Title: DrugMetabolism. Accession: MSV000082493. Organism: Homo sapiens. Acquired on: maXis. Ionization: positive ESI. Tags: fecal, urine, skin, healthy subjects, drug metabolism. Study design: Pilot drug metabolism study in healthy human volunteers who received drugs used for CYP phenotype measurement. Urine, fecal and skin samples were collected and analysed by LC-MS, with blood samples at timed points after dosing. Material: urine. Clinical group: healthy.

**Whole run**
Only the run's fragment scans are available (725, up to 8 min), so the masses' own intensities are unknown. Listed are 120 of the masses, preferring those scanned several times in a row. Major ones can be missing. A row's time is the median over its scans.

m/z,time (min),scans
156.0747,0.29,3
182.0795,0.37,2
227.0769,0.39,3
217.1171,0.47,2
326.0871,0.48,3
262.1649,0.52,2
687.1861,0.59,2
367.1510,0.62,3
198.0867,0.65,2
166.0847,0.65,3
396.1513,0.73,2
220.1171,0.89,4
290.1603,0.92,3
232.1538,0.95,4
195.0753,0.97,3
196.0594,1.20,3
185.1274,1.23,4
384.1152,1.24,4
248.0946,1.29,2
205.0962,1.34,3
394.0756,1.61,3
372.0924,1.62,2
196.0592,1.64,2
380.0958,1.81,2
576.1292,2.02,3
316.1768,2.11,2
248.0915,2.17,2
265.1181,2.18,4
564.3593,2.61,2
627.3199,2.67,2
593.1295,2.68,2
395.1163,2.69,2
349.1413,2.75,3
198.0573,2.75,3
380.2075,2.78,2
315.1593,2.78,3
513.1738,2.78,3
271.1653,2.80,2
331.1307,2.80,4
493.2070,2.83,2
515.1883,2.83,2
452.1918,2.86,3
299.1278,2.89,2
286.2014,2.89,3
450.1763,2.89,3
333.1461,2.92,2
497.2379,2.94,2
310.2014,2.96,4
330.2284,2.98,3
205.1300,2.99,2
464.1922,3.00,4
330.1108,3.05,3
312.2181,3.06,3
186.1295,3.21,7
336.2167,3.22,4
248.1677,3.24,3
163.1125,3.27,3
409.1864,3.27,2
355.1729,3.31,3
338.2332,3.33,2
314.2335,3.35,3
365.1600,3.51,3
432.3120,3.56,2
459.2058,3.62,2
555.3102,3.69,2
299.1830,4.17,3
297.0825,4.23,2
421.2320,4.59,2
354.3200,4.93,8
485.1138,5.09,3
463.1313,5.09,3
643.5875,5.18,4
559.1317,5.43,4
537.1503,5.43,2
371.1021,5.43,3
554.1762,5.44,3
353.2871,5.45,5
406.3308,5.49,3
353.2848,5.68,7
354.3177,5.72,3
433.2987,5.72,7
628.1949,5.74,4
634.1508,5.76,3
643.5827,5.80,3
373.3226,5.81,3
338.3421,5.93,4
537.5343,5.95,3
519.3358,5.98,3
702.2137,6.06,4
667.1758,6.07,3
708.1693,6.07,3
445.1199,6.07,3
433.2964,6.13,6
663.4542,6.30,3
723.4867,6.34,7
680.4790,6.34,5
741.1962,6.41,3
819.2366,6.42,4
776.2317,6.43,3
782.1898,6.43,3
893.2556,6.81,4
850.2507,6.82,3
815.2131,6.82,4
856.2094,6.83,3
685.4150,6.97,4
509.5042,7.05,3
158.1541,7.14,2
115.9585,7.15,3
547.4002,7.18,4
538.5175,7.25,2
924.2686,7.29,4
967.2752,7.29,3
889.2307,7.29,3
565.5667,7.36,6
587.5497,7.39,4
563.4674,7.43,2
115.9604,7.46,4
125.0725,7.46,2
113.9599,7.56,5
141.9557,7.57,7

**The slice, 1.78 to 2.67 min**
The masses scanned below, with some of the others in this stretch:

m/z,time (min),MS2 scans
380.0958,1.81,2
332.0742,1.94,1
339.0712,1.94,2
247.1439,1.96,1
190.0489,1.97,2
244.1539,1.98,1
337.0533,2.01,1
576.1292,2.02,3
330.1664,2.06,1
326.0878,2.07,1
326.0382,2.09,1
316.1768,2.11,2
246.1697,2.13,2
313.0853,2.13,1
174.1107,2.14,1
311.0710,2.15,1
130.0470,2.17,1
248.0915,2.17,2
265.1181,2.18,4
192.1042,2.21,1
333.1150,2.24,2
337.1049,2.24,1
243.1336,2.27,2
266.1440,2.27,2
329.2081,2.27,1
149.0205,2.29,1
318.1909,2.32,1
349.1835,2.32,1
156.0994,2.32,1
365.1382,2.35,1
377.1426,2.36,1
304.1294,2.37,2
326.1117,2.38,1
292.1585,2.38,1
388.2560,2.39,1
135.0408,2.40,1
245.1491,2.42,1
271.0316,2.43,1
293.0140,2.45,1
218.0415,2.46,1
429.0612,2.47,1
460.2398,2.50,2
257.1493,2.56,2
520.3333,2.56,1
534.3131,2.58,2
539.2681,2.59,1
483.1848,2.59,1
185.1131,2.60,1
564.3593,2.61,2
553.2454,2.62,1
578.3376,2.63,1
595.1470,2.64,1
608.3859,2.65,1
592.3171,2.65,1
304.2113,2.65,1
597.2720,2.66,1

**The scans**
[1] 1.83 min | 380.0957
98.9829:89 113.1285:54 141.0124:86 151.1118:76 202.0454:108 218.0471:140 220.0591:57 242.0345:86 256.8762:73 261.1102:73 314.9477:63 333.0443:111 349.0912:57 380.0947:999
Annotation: Tentative composition C15H19NNaO9+. Another ion of the same compound would help confirm this.

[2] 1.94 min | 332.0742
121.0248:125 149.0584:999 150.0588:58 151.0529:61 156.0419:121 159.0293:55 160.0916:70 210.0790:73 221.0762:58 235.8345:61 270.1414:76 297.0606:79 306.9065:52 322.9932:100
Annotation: Neutral losses: C6H8O6 to 156.0419.

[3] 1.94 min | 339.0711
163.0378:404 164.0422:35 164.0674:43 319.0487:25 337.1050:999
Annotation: Tentative composition C15H15O9+. Much of the strong signal is not assigned to this ion.

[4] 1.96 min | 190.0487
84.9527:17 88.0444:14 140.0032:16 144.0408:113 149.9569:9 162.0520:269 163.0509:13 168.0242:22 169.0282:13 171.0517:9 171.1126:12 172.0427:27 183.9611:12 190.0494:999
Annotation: The ion is C10H8NO3+. A better scan would help confirm this.

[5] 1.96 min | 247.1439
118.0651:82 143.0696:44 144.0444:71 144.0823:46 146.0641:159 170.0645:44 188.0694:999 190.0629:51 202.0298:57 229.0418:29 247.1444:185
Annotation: The ion is C14H19N2O2+. A better scan would help confirm this.
Peak formulas, by exact mass: 247.1444: C14H19N2O2+ precursor; 188.0694: C11H10NO2+ (loss of C3H9N); 144.0444: C9H6NO+; 118.0651: C8H8N+

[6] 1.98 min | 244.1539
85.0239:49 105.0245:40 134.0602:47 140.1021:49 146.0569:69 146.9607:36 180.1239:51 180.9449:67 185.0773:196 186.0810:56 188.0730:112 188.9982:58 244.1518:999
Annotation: The ion is C12H22NO4+. A better scan would help confirm this.

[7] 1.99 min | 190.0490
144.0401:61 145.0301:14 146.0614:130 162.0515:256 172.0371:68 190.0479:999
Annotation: The ion is C10H8NO3+. A better scan would help confirm this.

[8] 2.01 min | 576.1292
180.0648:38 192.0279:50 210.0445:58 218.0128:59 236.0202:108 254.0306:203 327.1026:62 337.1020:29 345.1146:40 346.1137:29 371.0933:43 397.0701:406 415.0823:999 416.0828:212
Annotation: Tentative formulas, best first: C30H26NO9S+ 0.09.

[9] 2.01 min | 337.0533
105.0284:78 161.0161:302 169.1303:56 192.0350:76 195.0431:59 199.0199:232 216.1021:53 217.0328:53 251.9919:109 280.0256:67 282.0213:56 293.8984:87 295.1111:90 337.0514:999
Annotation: Tentative composition C13H14NaO9+. A better scan would help confirm this.

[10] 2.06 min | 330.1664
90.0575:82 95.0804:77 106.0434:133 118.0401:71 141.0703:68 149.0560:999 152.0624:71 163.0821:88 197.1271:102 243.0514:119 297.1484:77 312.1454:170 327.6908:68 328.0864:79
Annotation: Tentative composition C14H24N3O6+. Another ion of the same compound would help confirm this.
Peak formulas, by exact mass: 197.1271: C10H17N2O2+; 149.0560: C4H9N2O4+; 141.0703: C11H9+; 118.0401: C6H4N3+

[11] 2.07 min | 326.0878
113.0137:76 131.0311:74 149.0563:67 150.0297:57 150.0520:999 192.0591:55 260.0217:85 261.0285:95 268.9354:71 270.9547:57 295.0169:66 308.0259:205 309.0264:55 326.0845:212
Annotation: The ion is C14H16NO8+. A better scan would help confirm this.

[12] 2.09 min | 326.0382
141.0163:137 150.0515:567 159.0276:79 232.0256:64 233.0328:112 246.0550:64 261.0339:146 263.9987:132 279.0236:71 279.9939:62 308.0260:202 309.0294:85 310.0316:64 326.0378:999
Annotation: Tentative composition C11H12N5O3S2+.
Peak formulas, by exact mass: 326.0378: C11H12N5O3S2+ precursor; 308.0260: C11H10N5O2S2+ (loss of H2O); 279.9939: C9H6N5O2S2+ (loss of C2H6O); 263.9987: C9H6N5OS2+ (loss of C2H6O2); 232.0256: C9H6N5OS+ (loss of C2H6O2S)
Candidates for C11H11N5O3S2 [M+H]+, with the chance of each: Urothion, CSc1c(C(O)CO)sc2nc3nc(N)[nH]c(=O)c3nc12 39%; other 61%

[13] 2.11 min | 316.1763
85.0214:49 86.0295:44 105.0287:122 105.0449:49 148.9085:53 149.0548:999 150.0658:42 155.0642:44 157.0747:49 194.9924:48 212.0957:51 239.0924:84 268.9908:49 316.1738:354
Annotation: Tentative composition C15H26NO6+. A better scan would help confirm this. Much of the strong signal is not assigned to this ion.

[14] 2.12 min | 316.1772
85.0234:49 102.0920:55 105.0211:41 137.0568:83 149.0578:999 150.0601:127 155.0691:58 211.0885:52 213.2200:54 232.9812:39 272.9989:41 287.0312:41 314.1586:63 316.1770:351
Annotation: Likely 2-[2-[2-(2-hydroxyethoxy)ethoxy]ethoxy]ethyl benzoate, O=C(OCCOCCOCCOCCO)c1ccccc1 (C15H22O6, [M+NH4]+).
Peak formulas, by exact mass: 316.1770: C15H26NO6+ precursor; 155.0691: C8H11O3+; 149.0578: C9H9O2+ (*CCOC(=O)c1ccccc1)
Candidates for C15H22O6 [M+NH4]+, with the chance of each: 2-[2-[2-(2-hydroxyethoxy)ethoxy]ethoxy]ethyl benzoate, O=C(OCCOCCOCCOCCO)c1ccccc1 71%; other 29%

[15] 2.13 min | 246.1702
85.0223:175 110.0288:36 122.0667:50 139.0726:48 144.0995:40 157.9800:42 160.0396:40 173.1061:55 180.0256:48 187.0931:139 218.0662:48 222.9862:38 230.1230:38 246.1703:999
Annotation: The ion is C12H24NO4+. A better scan would help confirm this.

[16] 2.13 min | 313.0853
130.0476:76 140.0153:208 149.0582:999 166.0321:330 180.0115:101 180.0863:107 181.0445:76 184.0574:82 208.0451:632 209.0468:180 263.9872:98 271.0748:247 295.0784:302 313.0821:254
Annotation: Tentatively Acetaminophen mercapturate, CC(=O)Nc1ccc(O)c(SCC(NC(C)=O)C(=O)O)c1 (C13H16N2O5S, [M+H]+). A better scan would help confirm this.
Peak formulas, by exact mass: 313.0821: C13H17N2O5S+ precursor; 271.0748: C11H15N2O4S+ (loss of C2H2O); 180.0115: C8H6NO2S+; 166.0321: C8H8NOS+; 149.0582: C9H9O2+; 140.0153: C6H6NOS+; 130.0476: C5H8NO3+
Candidates for C13H16N2O5S [M+H]+, with the chance of each: Acetaminophen mercapturate, CC(=O)Nc1ccc(O)c(SCC(NC(C)=O)C(=O)O)c1 70%; other 30%

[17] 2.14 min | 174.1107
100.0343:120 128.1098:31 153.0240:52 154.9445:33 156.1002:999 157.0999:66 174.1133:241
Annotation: Likely formula C8H15NO3 ([M+H]+, ion C8H16NO3+).
Peak formulas, by exact mass: 174.1133: C8H16NO3+ precursor; 156.1002: C8H14NO2+ (loss of H2O)

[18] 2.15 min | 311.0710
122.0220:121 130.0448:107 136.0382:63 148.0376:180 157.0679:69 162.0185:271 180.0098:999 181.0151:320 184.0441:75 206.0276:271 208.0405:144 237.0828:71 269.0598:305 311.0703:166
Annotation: Neutral losses: C2H2O to 269.0598. Tentative formulas, best first: C13H15N2O5S+ 0.08.

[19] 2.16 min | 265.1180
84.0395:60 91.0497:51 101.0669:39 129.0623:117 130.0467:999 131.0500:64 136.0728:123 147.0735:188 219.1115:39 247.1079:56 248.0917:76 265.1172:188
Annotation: [M+H]+ of C13H16N2O4: Phenylacetylglutamine, NC(=O)CCC(NC(=O)Cc1ccccc1)C(=O)O. Much of the strong signal is not assigned to this ion.

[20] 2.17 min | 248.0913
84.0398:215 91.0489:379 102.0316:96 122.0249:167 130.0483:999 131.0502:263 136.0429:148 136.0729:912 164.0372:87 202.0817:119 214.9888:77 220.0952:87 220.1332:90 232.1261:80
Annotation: Comes out with scan 19, and together they fit one molecule, C13H16N2O4, as [M+H]+ there and [M+H-NH3]+ here. The ion is then C13H14NO4+.

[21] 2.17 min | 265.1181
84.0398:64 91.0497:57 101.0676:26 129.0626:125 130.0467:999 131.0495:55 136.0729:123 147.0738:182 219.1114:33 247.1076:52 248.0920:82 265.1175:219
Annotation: [M+H]+ of C13H16N2O4: Phenylacetylglutamine, NC(=O)CCC(NC(=O)Cc1ccccc1)C(=O)O. Much of the strong signal is not assigned to this ion.

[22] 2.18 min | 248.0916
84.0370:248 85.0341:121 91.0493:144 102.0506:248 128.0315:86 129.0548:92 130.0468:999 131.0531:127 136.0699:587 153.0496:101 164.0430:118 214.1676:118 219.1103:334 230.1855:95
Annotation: Comes out with scan 19, and together they fit one molecule, C13H16N2O4, as [M+H]+ there and [M+H-NH3]+ here. So this ion is probably C13H14NO4+.

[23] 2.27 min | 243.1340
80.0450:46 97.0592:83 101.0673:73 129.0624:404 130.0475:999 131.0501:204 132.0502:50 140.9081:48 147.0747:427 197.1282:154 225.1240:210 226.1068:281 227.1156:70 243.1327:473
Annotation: Likely formula C11H18N2O4 ([M+H]+, ion C11H19N2O4+).

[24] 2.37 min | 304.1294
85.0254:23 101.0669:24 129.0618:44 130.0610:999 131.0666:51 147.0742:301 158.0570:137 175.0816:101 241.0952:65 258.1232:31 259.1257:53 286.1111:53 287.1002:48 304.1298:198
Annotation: Tentatively indol-3-ylacetylglutamine, NC(=O)CCC(NC(=O)Cc1c[nH]c2ccccc12)C(=O)O (C15H17N3O4, [M+H]+).
Peak formulas, by exact mass: 304.1298: C15H18N3O4+ precursor; 287.1002: C15H15N2O4+ (loss of NH3); 241.0952: C14H13N2O2+ (loss of CH5NO2); 147.0742: C5H11N2O3+; 130.0610: C4H8N3O2+
Candidates for C15H17N3O4 [M+H]+, with the chance of each: indol-3-ylacetylglutamine, NC(=O)CCC(NC(=O)Cc1c[nH]c2ccccc12)C(=O)O 64%; NC(=O)CCC(NC(=O)Cc1cc2ccccc2[nH]1)C(=O)O 5%; other 31%

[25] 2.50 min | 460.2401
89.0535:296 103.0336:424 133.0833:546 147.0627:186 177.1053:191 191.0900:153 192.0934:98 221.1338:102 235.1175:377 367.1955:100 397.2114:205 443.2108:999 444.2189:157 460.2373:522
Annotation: Neutral losses: NH3 to 443.2108.

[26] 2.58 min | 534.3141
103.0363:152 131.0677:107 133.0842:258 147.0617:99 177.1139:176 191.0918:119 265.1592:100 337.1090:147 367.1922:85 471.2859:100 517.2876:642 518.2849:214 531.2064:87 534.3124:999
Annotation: Neutral losses: NH3 to 517.2876.

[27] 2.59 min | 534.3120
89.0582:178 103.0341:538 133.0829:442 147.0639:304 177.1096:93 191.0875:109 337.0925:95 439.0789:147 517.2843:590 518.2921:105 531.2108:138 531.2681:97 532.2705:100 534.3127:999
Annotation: Neutral losses: NH3 to 517.2843. Low-mass fragments fit 89.0582 C4H9O2+.

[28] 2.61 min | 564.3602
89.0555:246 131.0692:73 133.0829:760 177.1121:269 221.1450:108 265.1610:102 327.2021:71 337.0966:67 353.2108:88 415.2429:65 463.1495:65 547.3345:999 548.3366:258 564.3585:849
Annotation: Likely dodecaethylene glycol, OCCOCCOCCOCCOCCOCCOCCOCCOCCOCCOCCOCCO (C24H50O13, [M+NH4]+).

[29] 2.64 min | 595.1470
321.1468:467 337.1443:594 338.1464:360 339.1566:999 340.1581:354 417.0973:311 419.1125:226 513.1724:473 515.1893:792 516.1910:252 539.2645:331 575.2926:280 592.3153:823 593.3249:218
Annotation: Neutral losses: SO3 to 515.1893, C6H8O6 to 419.1125.

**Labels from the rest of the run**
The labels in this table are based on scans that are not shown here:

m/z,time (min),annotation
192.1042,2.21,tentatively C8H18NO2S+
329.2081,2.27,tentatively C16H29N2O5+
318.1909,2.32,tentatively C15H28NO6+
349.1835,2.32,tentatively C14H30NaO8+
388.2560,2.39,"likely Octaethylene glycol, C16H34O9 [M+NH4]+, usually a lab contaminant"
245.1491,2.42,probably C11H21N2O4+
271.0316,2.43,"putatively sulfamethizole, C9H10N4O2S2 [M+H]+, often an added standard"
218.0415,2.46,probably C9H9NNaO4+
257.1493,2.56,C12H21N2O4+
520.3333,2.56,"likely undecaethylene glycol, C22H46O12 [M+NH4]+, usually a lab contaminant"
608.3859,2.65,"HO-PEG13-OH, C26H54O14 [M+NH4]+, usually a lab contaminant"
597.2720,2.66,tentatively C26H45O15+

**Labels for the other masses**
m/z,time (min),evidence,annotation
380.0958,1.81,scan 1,tentatively C15H19NNaO9+
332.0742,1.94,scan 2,not assigned
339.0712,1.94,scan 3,tentatively C15H15O9+ (the spectrum may be mixed)
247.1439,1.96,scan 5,probably C14H19N2O2+
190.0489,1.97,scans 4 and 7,probably C10H8NO3+
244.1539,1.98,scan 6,probably C12H22NO4+
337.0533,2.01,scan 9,tentatively C13H14NaO9+
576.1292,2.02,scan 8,not assigned
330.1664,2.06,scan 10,tentatively C14H24N3O6+
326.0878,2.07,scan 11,probably C14H16NO8+
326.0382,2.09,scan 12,tentatively C11H12N5O3S2+
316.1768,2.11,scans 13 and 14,"likely 2-[2-[2-(2-hydroxyethoxy)ethoxy]ethoxy]ethyl benzoate, C15H22O6 [M+NH4]+, usually a lab contaminant"
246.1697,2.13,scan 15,probably C12H24NO4+
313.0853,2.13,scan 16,"tentatively Acetaminophen mercapturate, C13H16N2O5S [M+H]+"
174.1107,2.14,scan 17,probably C8H15NO3 [M+H]+
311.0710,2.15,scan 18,not assigned
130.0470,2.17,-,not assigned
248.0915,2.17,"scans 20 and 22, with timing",probably [M+H-NH3]+ of the molecule that gives 265.1181 (likely Phenylacetylglutamine)
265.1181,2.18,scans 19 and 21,"likely Phenylacetylglutamine, C13H16N2O4 [M+H]+ (the spectrum may be mixed)"
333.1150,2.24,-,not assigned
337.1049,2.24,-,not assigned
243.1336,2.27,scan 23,probably C11H18N2O4 [M+H]+
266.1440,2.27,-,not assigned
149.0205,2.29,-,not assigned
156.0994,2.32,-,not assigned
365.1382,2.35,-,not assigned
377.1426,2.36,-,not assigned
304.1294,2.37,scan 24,"tentatively indol-3-ylacetylglutamine, C15H17N3O4 [M+H]+"
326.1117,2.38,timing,probably [M+Na]+ of the molecule that gives 304.1294 (tentatively indol-3-ylacetylglutamine)
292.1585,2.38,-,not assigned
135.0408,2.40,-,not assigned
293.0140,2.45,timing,"probably [M+Na]+ of the molecule that gives 271.0316 (putatively sulfamethizole), often an added standard"
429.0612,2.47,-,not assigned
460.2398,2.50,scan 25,not assigned
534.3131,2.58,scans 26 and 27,not assigned
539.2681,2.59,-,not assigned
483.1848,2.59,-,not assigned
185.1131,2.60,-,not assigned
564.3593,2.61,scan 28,"likely dodecaethylene glycol, C24H50O13 [M+NH4]+, usually a lab contaminant"
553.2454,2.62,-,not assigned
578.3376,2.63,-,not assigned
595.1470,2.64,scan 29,not assigned
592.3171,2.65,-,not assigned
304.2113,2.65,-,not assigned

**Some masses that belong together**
- At 2.18 min, 2 masses probably come from one molecule, likely Phenylacetylglutamine (C13H16N2O4): 265.1181 [M+H]+ and 248.0915 [M+H-NH3]+.
- At 2.37 min, 2 masses probably come from one molecule, tentatively indol-3-ylacetylglutamine (C15H17N3O4): 304.1294 [M+H]+ and 326.1117 [M+Na]+.
- At 2.43 min, 2 masses probably come from one molecule, putatively sulfamethizole (C9H10N4O2S2), often an added standard: 271.0316 [M+H]+ and 293.0140 [M+Na]+.